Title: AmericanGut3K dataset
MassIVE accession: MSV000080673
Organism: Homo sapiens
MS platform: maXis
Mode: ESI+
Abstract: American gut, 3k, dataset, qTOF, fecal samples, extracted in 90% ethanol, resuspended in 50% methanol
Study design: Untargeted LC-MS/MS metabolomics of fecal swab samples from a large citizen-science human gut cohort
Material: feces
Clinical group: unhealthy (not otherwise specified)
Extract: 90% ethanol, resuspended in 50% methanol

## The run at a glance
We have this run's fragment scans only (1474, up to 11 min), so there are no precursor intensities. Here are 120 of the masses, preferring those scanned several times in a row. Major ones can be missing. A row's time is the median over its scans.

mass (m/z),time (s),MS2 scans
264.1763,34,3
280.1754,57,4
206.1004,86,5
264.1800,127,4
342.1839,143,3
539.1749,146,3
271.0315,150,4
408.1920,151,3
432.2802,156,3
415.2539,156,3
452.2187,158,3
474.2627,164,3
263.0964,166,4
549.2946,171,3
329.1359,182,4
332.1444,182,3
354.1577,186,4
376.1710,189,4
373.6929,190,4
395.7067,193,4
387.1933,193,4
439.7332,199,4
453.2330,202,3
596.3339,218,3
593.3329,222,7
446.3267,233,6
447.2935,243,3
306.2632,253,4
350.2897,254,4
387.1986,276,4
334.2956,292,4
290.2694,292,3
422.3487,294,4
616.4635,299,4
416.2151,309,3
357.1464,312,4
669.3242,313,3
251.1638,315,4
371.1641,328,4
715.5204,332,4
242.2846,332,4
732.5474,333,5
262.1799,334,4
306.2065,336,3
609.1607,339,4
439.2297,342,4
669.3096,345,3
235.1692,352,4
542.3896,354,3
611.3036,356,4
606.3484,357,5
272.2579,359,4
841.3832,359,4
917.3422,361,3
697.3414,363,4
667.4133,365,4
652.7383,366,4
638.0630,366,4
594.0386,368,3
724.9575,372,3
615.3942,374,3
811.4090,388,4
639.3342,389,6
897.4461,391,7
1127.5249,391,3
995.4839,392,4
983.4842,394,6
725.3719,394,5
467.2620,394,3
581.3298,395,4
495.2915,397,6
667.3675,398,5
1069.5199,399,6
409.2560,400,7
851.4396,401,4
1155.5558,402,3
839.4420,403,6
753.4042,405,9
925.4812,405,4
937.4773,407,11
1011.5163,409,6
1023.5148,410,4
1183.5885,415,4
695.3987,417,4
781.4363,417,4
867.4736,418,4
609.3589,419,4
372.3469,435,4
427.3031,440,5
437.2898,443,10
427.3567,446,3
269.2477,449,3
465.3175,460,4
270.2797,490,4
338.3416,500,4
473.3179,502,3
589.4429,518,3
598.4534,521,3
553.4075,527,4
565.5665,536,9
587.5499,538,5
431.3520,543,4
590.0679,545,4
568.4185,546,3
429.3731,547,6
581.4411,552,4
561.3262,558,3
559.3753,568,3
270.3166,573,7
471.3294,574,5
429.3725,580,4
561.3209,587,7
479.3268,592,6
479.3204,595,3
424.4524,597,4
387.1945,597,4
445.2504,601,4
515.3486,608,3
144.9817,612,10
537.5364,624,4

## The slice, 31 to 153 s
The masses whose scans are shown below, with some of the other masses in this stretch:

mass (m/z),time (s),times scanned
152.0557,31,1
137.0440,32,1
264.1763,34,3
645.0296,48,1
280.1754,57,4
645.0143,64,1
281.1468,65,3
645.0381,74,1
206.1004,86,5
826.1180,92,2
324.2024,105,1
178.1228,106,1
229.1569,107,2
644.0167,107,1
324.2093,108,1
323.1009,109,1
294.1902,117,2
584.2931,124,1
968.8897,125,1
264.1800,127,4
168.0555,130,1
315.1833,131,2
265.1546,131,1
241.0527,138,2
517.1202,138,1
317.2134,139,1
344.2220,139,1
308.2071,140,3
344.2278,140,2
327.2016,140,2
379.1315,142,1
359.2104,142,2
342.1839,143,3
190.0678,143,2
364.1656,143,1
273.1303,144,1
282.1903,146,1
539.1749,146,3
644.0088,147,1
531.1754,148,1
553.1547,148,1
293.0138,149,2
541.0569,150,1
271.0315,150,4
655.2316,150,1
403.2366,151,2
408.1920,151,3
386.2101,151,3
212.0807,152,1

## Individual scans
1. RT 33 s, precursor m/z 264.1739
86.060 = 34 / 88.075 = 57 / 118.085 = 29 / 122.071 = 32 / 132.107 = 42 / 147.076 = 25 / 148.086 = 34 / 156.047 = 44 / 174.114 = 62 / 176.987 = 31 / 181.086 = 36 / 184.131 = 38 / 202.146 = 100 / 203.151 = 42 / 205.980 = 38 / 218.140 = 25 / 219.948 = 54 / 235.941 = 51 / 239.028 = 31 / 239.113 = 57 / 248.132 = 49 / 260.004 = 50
By mass alone: 118.085 C5H12NO2+, 88.075 C4H10NO+, 86.060 C4H8NO+.

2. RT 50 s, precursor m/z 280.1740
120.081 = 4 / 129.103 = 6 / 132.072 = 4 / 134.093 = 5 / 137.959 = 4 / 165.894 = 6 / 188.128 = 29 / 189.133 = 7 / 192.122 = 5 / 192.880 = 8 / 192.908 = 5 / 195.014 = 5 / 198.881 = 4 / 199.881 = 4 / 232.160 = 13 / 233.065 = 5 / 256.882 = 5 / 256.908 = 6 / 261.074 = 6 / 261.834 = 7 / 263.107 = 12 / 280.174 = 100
By mass alone: 129.103 C6H13N2O+, 120.081 C8H10N+.

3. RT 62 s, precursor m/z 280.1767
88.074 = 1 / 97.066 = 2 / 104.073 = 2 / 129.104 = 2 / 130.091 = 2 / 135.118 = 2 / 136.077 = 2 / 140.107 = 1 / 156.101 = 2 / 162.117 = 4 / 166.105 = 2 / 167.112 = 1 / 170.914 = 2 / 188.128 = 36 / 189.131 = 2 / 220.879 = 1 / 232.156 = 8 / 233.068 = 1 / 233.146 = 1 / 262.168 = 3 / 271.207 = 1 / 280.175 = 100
Candidate ion formulas, none certain: C12H26NO6+, score 0.10.

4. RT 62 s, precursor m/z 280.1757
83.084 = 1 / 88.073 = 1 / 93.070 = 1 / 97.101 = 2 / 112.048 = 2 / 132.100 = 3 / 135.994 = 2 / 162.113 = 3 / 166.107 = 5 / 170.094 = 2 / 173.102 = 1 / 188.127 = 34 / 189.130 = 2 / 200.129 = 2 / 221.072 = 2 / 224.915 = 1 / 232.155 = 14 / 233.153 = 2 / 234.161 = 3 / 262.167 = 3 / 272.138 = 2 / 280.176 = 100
Candidate ion formulas, none certain: C12H26NO6+, score 0.89. If right, neutral C12H25NO6, [M+H]+. If C12H26NO6+: peaks explained: 232.155 C11H22NO4+, 200.129 C10H18NO3+, 188.127 C9H18NO3+, 166.107 C6H16NO4+, 97.101 C7H13+, 93.070 C7H9+.

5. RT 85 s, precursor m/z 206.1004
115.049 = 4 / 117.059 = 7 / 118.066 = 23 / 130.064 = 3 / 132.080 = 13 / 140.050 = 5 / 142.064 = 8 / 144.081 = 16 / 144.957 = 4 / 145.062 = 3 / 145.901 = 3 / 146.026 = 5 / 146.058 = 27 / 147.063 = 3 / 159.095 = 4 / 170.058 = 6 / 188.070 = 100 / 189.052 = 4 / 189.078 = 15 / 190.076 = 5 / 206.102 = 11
By mass alone: 144.081 C10H10N+, 132.080 C9H10N+.

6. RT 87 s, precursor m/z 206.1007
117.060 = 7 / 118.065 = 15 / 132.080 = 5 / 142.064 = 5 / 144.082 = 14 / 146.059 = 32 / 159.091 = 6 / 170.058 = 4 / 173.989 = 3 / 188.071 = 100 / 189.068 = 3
By mass alone: 132.080 C9H10N+, 118.065 C8H8N+.

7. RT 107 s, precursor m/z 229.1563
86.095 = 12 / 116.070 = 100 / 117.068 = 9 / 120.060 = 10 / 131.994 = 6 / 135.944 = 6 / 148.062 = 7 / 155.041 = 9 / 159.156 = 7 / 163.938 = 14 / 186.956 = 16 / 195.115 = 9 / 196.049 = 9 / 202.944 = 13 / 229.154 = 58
C11H21N2O3+; most likely C11H20N2O3 as [M+H]+. No structure assigned. Estimated probability 0.88. Likely class: Carboxylic acids and derivatives. This scan alone may not settle the call.
Fragment ions: 229.154 C11H21N2O3+ (precursor); 116.070 C5H10NO2+

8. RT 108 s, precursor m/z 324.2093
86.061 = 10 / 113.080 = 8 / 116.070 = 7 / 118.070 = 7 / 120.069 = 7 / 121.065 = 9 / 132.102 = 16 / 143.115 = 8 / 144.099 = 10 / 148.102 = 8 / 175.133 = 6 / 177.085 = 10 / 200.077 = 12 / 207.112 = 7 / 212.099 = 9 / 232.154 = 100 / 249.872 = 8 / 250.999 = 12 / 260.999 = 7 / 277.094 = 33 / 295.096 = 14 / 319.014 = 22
By mass alone: 121.065 C8H9O+, 116.070 C5H10NO2+.

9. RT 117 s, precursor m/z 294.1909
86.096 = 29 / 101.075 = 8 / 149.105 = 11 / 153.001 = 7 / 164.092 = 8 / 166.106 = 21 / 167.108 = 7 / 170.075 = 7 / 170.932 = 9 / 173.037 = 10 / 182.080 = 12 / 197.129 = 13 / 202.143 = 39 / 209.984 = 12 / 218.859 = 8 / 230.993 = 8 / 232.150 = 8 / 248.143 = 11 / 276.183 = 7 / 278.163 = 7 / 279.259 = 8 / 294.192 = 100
Candidate ion formulas, none certain: C13H28NO6+, score 0.65. If right, neutral C13H27NO6, [M+H]+. If C13H28NO6+: fragment formulas: 202.143 C10H20NO3+, 166.106 C6H16NO4+, 164.092 C6H14NO4+, 86.096 C5H12N+.

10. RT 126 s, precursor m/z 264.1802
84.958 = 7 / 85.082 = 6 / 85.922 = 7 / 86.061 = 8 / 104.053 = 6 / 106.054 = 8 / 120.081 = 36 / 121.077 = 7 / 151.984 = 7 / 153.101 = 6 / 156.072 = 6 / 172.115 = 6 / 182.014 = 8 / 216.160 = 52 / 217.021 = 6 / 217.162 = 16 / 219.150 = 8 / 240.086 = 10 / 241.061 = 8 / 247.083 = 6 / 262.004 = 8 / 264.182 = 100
By mass alone: 86.061 C4H8NO+.

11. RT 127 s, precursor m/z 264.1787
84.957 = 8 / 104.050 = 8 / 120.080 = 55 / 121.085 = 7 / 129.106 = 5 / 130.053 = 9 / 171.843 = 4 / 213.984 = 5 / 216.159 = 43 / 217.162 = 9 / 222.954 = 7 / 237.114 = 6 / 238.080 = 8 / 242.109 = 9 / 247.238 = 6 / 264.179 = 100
By mass alone: 120.080 C8H10N+, 104.050 C7H6N+. Commonly read as 120.080 (phenylalanine immonium), though other structures fit. Candidate ion formulas, none certain: C12H26NO5+, score 0.16.

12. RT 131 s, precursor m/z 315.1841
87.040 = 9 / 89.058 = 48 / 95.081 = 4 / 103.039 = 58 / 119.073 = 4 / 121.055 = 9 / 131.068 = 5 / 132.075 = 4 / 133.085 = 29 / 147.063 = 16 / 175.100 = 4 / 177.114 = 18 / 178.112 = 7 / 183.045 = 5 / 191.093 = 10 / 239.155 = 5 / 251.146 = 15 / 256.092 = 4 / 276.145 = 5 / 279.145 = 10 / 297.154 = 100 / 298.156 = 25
Reads as magnesium adduct ion (MgC15H31O3S+). Estimated probability 0.50.

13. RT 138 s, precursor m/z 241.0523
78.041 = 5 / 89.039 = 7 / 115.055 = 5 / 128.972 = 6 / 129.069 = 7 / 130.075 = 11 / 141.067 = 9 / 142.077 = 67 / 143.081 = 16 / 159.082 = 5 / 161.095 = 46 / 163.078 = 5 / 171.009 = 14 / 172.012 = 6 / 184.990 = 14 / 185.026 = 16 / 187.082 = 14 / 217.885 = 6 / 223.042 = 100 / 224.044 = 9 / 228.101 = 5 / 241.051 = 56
Neutral losses: H2O to 223.042, C4H8 to 184.990, SO3 to 161.095. Candidate ion formulas, none certain: C11H13O4S+, score 0.81. If right, neutral C11H12O4S, [M+H]+. If C11H13O4S+: fragment formulas: 223.042 C11H11O3S+, 185.026 C8H9O3S+, 184.990 C7H5O4S+, 161.095 C11H13O+, 129.069 C10H9+, 115.055 C9H7+, 89.039 C7H5+.

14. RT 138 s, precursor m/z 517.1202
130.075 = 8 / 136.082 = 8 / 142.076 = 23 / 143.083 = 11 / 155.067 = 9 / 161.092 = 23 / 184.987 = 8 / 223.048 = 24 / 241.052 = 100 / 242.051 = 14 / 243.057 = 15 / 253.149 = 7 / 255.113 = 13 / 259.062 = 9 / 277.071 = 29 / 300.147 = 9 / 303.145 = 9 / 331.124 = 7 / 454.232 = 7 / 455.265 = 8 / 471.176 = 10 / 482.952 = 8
Unassigned.

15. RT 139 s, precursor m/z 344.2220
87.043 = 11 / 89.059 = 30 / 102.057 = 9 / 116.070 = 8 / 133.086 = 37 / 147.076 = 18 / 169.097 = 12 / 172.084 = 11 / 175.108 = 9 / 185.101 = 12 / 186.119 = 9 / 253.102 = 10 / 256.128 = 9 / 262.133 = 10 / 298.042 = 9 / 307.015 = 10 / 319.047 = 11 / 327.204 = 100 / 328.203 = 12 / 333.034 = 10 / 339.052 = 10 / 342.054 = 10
Tentative composition C21H30NO3+. Some main peaks are unassigned, so the spectrum may be mixed.

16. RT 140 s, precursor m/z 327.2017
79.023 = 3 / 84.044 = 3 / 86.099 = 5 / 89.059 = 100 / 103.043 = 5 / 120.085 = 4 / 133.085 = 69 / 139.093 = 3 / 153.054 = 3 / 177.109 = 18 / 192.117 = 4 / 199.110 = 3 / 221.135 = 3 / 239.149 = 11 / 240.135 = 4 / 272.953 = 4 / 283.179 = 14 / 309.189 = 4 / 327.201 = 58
Tentatively heptaethylene glycol, OCCOCCOCCOCCOCCOCCOCCO (C14H30O8, [M+H]+). This scan alone may not settle the call. Estimated probability 0.54.
Chance of each structure for C14H30O8 [M+H]+: heptaethylene glycol, OCCOCCOCCOCCOCCOCCOCCO, p=54%; none of these, p=46%
Fragment ions: 327.201 C14H31O8+ (precursor); 309.189 C14H29O7+; 239.149 C10H23O6+; 133.085 C6H13O3+; 89.059 C4H9O2+

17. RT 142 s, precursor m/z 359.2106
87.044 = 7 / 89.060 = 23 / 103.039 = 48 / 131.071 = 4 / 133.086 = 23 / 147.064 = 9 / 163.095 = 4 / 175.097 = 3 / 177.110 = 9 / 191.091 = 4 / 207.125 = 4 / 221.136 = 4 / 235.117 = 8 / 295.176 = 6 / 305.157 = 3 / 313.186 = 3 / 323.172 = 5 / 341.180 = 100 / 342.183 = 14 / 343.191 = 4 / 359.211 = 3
Reads as magnesium adduct ion (MgC17H35O4S+). Estimated probability 0.81.

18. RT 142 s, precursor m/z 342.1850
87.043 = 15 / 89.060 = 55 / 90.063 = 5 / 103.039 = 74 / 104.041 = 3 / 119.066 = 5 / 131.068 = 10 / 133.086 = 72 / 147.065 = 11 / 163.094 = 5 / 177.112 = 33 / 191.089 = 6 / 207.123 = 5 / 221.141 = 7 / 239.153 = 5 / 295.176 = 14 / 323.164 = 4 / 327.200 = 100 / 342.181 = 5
Reads as magnesium adduct ion (MgC18H28N3S+). Estimated probability 0.64.

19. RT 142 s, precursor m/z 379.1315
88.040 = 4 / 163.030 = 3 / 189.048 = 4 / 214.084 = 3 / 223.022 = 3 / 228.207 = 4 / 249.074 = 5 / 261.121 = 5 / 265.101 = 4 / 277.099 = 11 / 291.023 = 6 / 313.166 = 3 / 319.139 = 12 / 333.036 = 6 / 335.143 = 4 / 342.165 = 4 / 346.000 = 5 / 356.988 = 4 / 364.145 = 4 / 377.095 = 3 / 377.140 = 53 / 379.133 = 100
By mass alone: 88.040 C3H6NO2+.

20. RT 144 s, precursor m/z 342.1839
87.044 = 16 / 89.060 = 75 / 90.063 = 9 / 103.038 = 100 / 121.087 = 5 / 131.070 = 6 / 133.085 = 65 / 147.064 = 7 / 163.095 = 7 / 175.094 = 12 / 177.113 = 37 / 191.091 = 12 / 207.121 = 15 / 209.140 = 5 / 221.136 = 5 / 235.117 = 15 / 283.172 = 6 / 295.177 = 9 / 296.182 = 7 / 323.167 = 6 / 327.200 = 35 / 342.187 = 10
Reads as magnesium adduct ion (MgC18H28N3S+). Estimated probability 0.64.

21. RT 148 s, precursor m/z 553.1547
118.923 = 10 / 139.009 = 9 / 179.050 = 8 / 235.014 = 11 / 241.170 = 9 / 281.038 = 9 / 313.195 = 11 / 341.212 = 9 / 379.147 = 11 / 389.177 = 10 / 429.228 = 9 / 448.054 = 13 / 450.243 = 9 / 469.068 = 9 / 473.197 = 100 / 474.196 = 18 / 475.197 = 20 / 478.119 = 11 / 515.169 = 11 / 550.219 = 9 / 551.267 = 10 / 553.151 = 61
Neutral losses: C2H5NO2 to 478.119, SO3 to 473.197.

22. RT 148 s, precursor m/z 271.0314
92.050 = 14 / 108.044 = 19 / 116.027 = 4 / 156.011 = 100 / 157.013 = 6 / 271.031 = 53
[M+H]+, C9H10N4O2S2, Cc1nnc(NS(=O)(=O)c2ccc(N)cc2)s1, sulfamethizole [level 2] A positional isomer or stereoisomer could give the same spectrum. Compound class: Benzenoids > Benzene and substituted derivatives.
Fragment ions: 271.031 C9H11N4O2S2+ (precursor); 156.011 C6H6NO2S+ from *S(=O)(=O)c1ccc(N)cc1; 116.027 C3H6N3S+; 108.044 C6H6NO+; 92.050 C6H6N+ from *c1ccc(N)cc1

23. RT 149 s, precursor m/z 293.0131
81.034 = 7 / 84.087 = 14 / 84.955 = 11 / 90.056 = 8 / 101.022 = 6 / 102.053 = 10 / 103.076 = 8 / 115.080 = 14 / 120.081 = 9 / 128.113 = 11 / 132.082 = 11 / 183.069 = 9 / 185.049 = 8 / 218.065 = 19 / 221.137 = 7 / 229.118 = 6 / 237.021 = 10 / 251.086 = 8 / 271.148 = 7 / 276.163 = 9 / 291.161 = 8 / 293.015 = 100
Elutes with scan 22, and the two masses fit one molecule, C9H10N4O2S2, as [M+H]+ there and [M+Na]+ here. So this ion is probably C9H10N4NaO2S2+.

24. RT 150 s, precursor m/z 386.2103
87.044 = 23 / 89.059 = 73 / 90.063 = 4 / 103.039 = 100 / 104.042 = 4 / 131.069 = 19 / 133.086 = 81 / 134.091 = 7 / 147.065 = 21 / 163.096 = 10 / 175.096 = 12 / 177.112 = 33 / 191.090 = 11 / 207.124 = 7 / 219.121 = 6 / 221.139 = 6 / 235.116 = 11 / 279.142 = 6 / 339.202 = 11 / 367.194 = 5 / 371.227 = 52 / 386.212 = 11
Reads as magnesium adduct ion (MgC13H34N2O9+). Estimated probability 0.74.

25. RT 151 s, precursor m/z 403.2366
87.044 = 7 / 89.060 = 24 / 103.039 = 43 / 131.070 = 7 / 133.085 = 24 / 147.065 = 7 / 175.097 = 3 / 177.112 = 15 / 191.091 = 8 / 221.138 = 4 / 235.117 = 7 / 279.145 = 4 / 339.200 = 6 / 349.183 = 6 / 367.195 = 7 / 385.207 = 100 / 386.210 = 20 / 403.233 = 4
Reads as magnesium adduct ion (MgC14H36N4O6Na+). Estimated probability 0.73.

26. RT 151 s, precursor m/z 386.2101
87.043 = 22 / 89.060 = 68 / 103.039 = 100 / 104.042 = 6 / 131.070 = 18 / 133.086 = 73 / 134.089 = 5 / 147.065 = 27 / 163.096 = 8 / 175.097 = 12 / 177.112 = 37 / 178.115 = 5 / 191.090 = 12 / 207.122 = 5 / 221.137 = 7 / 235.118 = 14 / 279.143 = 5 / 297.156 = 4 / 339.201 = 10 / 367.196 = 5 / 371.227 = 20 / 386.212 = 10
Reads as magnesium adduct ion (MgC13H34N2O9+). Estimated probability 0.74.

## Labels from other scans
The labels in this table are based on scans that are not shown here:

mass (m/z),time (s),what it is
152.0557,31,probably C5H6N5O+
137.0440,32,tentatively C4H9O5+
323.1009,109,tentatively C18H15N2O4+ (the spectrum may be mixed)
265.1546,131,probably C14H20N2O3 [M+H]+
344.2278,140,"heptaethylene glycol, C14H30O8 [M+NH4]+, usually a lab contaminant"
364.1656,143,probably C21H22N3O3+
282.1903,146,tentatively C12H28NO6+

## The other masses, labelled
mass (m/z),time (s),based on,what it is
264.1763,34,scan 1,no label
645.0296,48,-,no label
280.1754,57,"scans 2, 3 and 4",no label
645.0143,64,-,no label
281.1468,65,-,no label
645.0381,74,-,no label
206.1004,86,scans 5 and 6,no label
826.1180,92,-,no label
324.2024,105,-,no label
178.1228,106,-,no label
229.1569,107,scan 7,probably C11H20N2O3 [M+H]+
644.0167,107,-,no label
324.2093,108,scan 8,no label
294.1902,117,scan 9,no label
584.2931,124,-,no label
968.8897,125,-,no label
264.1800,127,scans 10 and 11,no label
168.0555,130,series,"likely an ethoxylated polymer, in a series with steps of C2H4O"
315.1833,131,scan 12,"probably a magnesium adduct ion, in a PEG-type series, so probably a contaminant"
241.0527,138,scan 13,no label
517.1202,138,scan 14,no label
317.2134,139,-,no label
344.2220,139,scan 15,tentatively C21H30NO3+ (the spectrum may be mixed)
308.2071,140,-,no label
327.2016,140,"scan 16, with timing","probably [M+H]+ of the molecule that gives 344.2278 (heptaethylene glycol), usually a lab contaminant"
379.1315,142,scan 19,no label
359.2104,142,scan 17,"probably a magnesium adduct ion, in a PEG-type series, so probably a contaminant"
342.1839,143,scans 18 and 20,"probably a magnesium adduct ion, in a PEG-type series, so probably a contaminant"
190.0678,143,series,"likely an ethoxylated polymer, in a series with steps of C2H4O"
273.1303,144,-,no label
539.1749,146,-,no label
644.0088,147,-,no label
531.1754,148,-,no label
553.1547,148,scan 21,no label
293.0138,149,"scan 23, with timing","probably [M+Na]+ of the molecule that gives 271.0315 (putatively sulfamethizole), often an added standard"
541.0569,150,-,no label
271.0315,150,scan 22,"putatively sulfamethizole, C9H10N4O2S2 [M+H]+, often an added standard"
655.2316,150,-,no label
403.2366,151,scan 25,"probably a magnesium adduct ion, in a PEG-type series, so probably a contaminant"
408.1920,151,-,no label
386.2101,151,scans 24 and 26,"probably a magnesium adduct ion, in a PEG-type series, so probably a contaminant"
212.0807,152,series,"likely an ethoxylated polymer, in a series with steps of C2H4O"

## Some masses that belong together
- At 140 s, 2 masses probably come from one molecule, heptaethylene glycol (C14H30O8), usually a lab contaminant: 344.2278 [M+NH4]+ and 327.2016 [M+H]+.
- At 150 s, 2 masses probably come from one molecule, putatively sulfamethizole (C9H10N4O2S2), often an added standard: 271.0315 [M+H]+ and 293.0138 [M+Na]+.